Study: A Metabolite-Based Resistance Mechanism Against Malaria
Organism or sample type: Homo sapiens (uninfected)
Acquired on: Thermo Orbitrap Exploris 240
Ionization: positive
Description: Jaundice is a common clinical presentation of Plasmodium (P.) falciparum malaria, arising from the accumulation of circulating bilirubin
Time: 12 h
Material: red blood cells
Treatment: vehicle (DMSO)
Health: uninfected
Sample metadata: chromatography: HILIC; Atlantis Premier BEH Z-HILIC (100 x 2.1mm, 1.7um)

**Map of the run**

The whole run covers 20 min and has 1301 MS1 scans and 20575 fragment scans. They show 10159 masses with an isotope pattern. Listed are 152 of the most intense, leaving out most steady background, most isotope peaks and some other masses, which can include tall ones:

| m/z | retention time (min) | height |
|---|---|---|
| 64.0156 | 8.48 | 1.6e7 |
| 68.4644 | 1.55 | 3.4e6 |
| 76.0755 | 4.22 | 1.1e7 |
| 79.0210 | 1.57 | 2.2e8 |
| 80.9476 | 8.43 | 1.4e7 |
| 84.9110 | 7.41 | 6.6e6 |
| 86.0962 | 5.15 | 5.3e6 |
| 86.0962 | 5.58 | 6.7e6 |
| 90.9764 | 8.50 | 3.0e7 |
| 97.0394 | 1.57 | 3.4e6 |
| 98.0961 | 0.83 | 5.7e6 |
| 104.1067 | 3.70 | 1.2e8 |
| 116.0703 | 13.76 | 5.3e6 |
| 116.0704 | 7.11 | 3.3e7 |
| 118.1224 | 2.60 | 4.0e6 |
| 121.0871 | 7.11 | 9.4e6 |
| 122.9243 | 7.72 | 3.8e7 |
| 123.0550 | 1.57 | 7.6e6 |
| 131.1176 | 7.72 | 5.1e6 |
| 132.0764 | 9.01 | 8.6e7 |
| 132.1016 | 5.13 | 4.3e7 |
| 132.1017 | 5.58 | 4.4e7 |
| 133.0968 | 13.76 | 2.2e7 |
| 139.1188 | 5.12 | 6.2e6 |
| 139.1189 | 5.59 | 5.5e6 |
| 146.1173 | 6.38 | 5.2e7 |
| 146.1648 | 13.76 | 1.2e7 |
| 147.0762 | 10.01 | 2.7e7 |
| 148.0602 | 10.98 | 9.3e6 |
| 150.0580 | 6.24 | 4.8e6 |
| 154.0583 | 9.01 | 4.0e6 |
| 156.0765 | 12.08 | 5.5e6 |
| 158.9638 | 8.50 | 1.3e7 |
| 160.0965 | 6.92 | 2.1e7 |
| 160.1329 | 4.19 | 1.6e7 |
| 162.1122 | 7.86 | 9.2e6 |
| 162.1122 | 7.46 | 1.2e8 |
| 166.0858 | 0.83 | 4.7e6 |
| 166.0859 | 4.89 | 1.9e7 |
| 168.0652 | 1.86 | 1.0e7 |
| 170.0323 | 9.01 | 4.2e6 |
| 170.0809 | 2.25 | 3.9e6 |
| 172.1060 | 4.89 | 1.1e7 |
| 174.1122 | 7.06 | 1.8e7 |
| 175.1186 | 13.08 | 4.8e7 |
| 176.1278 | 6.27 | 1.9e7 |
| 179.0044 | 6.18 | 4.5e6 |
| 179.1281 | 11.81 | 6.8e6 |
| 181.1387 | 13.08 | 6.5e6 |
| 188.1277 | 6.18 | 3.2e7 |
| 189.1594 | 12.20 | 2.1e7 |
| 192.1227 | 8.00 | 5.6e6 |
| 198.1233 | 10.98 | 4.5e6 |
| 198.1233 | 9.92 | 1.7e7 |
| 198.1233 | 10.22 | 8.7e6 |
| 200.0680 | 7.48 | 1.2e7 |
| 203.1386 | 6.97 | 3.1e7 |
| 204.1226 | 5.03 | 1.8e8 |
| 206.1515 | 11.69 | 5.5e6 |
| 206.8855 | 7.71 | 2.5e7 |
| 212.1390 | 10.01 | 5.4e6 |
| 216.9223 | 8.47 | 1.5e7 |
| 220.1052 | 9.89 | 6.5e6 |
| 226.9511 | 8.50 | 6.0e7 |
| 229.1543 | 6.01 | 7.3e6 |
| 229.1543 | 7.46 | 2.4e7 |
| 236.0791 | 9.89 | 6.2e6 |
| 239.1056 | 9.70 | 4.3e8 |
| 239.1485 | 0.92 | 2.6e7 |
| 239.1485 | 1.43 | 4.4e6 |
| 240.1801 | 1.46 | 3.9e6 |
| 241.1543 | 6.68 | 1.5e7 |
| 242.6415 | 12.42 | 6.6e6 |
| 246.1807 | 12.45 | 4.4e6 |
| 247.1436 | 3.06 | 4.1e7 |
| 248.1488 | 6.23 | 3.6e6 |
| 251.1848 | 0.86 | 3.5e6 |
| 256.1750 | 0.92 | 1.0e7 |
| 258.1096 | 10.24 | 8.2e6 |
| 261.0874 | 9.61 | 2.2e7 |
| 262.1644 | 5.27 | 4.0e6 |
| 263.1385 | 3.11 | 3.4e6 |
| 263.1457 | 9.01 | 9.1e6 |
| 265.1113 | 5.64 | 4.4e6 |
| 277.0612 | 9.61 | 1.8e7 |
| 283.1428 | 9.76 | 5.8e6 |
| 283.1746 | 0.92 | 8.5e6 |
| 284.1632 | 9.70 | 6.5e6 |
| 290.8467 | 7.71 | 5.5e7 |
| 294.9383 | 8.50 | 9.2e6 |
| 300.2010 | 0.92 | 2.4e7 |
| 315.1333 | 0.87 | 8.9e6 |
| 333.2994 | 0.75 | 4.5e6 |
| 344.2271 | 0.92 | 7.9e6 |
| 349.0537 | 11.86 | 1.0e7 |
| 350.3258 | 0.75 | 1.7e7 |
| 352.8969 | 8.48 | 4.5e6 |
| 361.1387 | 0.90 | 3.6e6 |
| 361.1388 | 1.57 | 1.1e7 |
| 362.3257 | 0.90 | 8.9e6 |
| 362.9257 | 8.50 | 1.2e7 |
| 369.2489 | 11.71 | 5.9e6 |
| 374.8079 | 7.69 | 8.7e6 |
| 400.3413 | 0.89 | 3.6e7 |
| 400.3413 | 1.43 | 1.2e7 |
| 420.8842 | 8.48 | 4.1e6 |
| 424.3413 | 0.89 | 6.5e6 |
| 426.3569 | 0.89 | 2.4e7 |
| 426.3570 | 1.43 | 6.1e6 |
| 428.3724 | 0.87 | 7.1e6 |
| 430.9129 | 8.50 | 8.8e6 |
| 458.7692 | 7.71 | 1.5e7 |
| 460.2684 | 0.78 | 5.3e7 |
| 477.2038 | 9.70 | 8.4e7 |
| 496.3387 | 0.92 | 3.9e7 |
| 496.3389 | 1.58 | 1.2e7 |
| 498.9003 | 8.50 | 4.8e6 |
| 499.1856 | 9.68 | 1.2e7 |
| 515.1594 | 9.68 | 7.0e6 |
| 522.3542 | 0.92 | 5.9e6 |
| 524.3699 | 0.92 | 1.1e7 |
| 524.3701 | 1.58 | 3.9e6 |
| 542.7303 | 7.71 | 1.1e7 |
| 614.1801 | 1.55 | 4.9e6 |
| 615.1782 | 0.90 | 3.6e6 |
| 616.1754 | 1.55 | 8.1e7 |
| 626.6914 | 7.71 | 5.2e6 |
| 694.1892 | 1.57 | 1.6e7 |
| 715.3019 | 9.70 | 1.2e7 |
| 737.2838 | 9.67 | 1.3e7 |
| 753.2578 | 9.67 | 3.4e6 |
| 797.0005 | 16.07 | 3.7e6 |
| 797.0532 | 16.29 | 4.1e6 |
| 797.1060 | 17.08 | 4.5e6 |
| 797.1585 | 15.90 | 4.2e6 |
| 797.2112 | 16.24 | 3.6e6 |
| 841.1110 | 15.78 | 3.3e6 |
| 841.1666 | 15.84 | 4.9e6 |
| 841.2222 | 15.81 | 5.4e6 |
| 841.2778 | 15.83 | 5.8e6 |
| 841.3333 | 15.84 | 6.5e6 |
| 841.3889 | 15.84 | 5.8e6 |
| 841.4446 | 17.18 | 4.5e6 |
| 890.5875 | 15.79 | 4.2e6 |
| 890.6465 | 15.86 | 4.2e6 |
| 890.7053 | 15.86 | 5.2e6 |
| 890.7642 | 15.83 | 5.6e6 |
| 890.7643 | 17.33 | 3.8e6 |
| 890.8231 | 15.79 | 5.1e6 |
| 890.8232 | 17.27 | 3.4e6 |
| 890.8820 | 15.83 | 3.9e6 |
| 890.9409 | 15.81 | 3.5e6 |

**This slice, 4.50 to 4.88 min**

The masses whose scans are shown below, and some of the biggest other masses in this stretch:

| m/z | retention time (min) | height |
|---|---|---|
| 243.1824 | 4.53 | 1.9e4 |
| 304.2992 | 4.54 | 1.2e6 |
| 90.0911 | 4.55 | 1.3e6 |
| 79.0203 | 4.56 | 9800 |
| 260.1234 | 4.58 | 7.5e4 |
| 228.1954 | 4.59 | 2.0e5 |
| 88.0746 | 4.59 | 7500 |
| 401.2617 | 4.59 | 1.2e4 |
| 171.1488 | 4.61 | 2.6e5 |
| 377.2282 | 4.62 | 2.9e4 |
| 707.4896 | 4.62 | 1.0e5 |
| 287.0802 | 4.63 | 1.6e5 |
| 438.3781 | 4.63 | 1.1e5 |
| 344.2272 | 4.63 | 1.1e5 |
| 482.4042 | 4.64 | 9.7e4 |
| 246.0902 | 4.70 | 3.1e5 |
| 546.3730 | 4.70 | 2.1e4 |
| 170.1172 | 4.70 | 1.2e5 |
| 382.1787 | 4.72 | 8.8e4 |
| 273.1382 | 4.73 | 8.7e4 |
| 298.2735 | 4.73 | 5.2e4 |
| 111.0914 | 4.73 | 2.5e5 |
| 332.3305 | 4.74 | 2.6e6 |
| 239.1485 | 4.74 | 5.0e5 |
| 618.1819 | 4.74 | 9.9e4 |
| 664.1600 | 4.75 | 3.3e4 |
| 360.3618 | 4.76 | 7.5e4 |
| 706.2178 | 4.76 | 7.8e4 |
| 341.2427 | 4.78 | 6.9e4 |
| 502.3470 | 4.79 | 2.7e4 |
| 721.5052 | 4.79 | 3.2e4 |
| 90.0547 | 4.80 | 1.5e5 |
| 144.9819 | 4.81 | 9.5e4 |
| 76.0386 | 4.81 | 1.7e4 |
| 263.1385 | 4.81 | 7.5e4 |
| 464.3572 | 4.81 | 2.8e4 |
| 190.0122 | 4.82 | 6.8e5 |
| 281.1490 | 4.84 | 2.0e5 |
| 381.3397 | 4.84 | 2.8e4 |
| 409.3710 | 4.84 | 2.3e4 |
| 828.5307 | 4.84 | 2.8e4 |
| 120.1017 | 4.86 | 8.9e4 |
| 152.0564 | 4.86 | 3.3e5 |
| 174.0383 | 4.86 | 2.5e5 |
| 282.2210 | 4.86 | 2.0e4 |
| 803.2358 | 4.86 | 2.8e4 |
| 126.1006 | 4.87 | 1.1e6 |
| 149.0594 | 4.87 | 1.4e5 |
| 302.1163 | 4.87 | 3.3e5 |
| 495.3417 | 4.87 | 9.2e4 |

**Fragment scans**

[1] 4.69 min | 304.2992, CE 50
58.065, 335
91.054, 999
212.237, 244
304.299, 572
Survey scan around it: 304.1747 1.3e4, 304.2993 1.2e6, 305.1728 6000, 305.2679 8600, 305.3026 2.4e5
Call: [M]+ of C21H38N: Benzododecinium, CCCCCCCCCCCC[N+](C)(C)Cc1ccccc1, or an isomer much like it. Likely class: Benzene and substituted derivatives.
Peaks:
- 304.299 precursor
- 212.237 C14H30N+ (loss of C7H8)
- 91.054 C7H7+
- 58.065 C3H8N+

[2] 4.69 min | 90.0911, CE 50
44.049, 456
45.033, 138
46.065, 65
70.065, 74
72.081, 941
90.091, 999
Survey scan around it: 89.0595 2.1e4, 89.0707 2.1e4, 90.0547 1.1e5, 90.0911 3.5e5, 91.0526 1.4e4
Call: Likely formula C4H11NO ([M+H]+, ion C4H12NO+). Likely class: Organonitrogen compounds.
Possible structures for C4H11NO [M+H]+ (probability):
- 27% 2-(ethylamino)ethanol, CCNCCO
- 27% Dimethylethanolamine, CN(C)CCO
- 46% not listed
Peaks:
- 90.091 precursor
- 72.081 C4H10N+ (loss of H2O)
- 46.065 C2H8N+ (loss of C2H4O)
- 45.033 C2H5O+ (loss of C2H7N)
- 44.049 C2H6N+ (loss of C2H6O)

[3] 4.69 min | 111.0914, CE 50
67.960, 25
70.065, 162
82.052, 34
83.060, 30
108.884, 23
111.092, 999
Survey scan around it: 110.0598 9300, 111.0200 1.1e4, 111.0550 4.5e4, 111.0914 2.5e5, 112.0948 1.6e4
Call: Ion formula C6H11N2+; adduct and structure open.
Peaks:
- 111.092 precursor
- 83.060 C4H7N2+ (loss of C2H4)
- 70.065 C4H8N+ (loss of C2H3N)

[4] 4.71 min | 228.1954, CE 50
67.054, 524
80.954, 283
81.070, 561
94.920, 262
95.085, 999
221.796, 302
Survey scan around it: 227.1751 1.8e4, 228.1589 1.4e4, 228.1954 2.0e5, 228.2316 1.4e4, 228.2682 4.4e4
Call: Ion formula C13H26NO2+; adduct and structure open.
Peaks:
- 95.085 C7H11+
- 81.070 C6H9+
- 67.054 C5H7+

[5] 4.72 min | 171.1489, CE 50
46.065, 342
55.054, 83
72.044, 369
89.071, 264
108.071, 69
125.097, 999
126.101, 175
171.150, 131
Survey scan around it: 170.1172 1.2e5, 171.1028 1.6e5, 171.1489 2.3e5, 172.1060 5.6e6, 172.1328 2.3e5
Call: Likely formula C9H18N2O ([M+H]+, ion C9H19N2O+).

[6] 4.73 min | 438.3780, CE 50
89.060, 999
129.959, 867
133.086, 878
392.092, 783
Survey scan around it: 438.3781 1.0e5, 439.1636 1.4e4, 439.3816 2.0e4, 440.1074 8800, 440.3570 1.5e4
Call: Best ion formula, uncertain: C23H52NO6+.
Possible structures for C23H48O6 [M+NH4]+ (probability):
- 13% 2-[2-[2-[2-(2-tridecoxyethoxy)ethoxy]ethoxy]ethoxy]ethanol, CCCCCCCCCCCCCOCCOCCOCCOCCOCCO
- 87% not listed

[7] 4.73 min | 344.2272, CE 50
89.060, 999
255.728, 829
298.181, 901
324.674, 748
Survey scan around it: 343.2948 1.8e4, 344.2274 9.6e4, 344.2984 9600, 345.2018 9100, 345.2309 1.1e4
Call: [M+NH4]+ of C14H30O8; best candidate, uncertain: heptaethylene glycol, OCCOCCOCCOCCOCCOCCOCCO. Much of the strong signal is not assigned to this ion.

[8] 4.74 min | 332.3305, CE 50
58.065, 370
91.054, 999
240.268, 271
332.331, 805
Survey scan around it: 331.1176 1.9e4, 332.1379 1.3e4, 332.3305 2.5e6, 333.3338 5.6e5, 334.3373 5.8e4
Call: [M]+ of C23H42N: Benzyl-dimethyl-tetradecylammonium, CCCCCCCCCCCCCC[N+](C)(C)Cc1ccccc1, or an isomer much like it. Likely class: Benzene and substituted derivatives.
Peaks:
- 332.331 precursor
- 240.268 C16H34N+ (loss of C7H8)
- 91.054 C7H7+
- 58.065 C3H8N+

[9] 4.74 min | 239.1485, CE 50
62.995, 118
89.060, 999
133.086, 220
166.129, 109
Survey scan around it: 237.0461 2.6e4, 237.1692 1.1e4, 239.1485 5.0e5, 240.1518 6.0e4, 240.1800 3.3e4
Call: [M+H]+ of C10H22O6; best candidate, uncertain: pentaethylene glycol, OCCOCCOCCOCCOCCO. Likely class: Organooxygen compounds.
Possible structures for C10H22O6 [M+H]+ (probability):
- 59% pentaethylene glycol, OCCOCCOCCOCCOCCO
- 41% not listed
Peaks:
- 133.086 C6H13O3+
- 89.060 C4H9O2+

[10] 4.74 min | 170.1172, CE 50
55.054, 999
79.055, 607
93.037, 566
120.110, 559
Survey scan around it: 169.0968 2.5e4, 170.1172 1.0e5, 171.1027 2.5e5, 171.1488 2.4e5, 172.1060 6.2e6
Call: Ion formula C9H16NO2+; adduct and structure open.
Peaks:
- 79.055 C6H7+ (loss of C3H9NO2)
- 55.054 C4H7+

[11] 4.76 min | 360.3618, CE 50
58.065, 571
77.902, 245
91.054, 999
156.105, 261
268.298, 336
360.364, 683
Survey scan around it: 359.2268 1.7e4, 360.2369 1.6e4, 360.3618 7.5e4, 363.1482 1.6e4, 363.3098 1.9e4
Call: Ion formula C25H46N+; adduct and structure open. Likely class: Benzene and substituted derivatives.
Peaks:
- 360.364 precursor
- 91.054 C7H7+
- 58.065 C3H8N+

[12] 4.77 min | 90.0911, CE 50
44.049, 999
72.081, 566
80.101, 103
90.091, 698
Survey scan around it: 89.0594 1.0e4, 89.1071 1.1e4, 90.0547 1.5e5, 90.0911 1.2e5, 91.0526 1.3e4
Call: Likely formula C4H11NO ([M+H]+, ion C4H12NO+). The spectrum may be mixed.
Possible structures for C4H11NO [M+H]+ (probability):
- 41% Dimethylethanolamine, CN(C)CCO
- 7% 2-(ethylamino)ethanol, CCNCCO
- 3% propan-2-yloxymethanamine, CC(C)OCN
- 49% not listed
Peaks:
- 90.091 precursor
- 72.081 C4H10N+ (loss of H2O)
- 44.049 C2H6N+ (loss of C2H6O)

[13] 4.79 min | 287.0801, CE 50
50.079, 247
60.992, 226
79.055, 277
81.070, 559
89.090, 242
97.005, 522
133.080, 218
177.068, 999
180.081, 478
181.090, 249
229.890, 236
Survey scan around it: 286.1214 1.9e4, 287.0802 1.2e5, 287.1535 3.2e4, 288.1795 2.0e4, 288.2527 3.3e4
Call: Best ion formula, uncertain: C9H21O6P2+.
Possible structures for C9H20O6P2 [M+H]+ (probability):
- 36% CCC1(COP(C)(=O)OC)COP(C)(=O)OC1
- 64% not listed
Peaks:
- 177.068 C7H14O3P+
- 97.005 CH6O3P+
- 81.070 C6H9+
- 79.055 C6H7+
- 60.992 CHO3+

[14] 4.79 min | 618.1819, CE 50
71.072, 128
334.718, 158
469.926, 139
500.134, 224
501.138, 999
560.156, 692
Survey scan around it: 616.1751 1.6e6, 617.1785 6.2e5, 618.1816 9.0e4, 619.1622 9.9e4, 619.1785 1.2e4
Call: No confident match or formula.

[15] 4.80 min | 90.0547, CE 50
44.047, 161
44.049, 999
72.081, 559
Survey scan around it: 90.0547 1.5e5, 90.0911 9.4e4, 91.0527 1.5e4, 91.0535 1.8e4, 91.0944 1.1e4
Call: Likely formula C3H7NO2 ([M+H]+, ion C3H8NO2+).
Possible structures for C3H7NO2 [M+H]+ (probability):
- 11% Methylglycinate, COC(=O)CN
- 89% not listed
Peaks:
- 44.049 C2H6N+ (loss of CH2O2)

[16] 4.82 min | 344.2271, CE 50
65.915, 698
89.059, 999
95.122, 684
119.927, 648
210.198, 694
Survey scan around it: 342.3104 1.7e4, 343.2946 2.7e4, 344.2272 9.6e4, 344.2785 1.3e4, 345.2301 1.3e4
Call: [M+NH4]+ of C14H30O8; best candidate, uncertain: heptaethylene glycol, OCCOCCOCCOCCOCCOCCOCCO. Much of the strong signal is not assigned to this ion.

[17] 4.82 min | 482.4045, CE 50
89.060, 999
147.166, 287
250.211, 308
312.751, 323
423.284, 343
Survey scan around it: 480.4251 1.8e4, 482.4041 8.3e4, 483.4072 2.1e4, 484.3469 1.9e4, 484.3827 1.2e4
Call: Best ion formula, uncertain: C25H56NO7+. A better scan would help confirm this. Much of the strong signal is not assigned to this ion.

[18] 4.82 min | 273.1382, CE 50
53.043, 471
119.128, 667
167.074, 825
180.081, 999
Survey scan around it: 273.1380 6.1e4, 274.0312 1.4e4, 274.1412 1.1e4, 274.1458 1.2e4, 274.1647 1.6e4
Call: Ion formula C19H17N2+; adduct and structure open. A better scan would help confirm this.

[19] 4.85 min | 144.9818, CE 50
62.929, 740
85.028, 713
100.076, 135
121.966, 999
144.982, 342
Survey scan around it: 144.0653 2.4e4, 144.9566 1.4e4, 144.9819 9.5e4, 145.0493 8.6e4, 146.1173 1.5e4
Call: Likely inorganic or metal-containing ion. The spectrum may be mixed.

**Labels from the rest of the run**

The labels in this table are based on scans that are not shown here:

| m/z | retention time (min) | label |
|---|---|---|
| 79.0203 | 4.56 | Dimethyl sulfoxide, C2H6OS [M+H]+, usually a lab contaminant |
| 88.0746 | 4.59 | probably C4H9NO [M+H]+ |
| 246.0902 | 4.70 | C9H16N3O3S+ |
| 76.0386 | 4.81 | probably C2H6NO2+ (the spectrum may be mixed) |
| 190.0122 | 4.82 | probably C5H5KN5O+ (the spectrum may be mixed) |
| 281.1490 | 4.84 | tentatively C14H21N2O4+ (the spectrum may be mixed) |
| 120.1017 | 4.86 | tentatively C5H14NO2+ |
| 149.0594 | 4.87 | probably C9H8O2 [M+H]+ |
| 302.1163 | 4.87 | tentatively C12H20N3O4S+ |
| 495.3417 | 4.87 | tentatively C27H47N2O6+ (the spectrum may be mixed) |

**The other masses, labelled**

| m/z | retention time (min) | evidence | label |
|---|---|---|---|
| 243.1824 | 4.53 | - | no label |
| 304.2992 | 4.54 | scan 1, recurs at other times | Benzododecinium or an isomer, C21H38N [M]+, usually a lab contaminant (perhaps background, or a peak's tail) |
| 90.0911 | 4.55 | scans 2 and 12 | probably C4H11NO [M+H]+ |
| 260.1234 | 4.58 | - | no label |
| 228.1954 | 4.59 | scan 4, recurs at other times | C13H26NO2+ (perhaps background, or a peak's tail) |
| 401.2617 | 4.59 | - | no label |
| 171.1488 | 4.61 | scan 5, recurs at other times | probably C9H18N2O [M+H]+ (perhaps background, or a peak's tail) |
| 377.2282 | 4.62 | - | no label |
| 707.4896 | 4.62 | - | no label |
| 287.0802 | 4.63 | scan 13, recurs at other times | tentatively C9H21O6P2+ (perhaps background, or a peak's tail) |
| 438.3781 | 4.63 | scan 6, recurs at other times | tentatively C23H52NO6+ (perhaps background, or a peak's tail) |
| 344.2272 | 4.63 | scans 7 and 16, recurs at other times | tentatively heptaethylene glycol, C14H30O8 [M+NH4]+ (the spectrum may be mixed), usually a lab contaminant (perhaps background, or a peak's tail) |
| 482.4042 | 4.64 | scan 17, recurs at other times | tentatively C25H56NO7+ (the spectrum may be mixed) (perhaps background, or a peak's tail) |
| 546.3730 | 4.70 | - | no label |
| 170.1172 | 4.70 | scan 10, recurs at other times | C9H16NO2+ (perhaps background, or a peak's tail) |
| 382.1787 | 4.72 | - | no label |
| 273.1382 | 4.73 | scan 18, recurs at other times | probably C19H17N2+ (perhaps background, or a peak's tail) |
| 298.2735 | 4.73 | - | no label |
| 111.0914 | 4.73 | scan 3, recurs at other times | C6H11N2+ (perhaps background, or a peak's tail) |
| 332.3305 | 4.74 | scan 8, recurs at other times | Benzyl-dimethyl-tetradecylammonium or an isomer, C23H42N [M]+, usually a lab contaminant (perhaps background, or a peak's tail) |
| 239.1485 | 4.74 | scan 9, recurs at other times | tentatively pentaethylene glycol, C10H22O6 [M+H]+, usually a lab contaminant (perhaps background, or a peak's tail) |
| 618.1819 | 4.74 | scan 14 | no label |
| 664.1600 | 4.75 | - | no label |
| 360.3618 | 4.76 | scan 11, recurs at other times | C25H46N+ (perhaps background, or a peak's tail) |
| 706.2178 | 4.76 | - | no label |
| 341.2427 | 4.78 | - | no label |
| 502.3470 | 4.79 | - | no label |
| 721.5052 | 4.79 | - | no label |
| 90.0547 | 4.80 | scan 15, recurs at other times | probably C3H7NO2 [M+H]+ (perhaps background, or a peak's tail) |
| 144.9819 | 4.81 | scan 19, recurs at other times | probably an inorganic or metal-containing ion (perhaps background, or a peak's tail) |
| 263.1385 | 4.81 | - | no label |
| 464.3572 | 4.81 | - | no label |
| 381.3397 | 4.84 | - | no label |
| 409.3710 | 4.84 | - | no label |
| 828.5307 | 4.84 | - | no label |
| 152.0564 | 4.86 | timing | probably [M+H]+ of the molecule that gives 190.0122 (C5H5N5O) |
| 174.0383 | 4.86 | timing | probably [M+Na]+ of the molecule that gives 190.0122 (C5H5N5O) |
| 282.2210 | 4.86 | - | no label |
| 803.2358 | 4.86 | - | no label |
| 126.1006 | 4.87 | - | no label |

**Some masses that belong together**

- At 4.82 min, 3 masses probably come from one molecule, C5H5N5O: 190.0122 [M+K]+, 152.0564 [M+H]+ and 174.0383 [M+Na]+.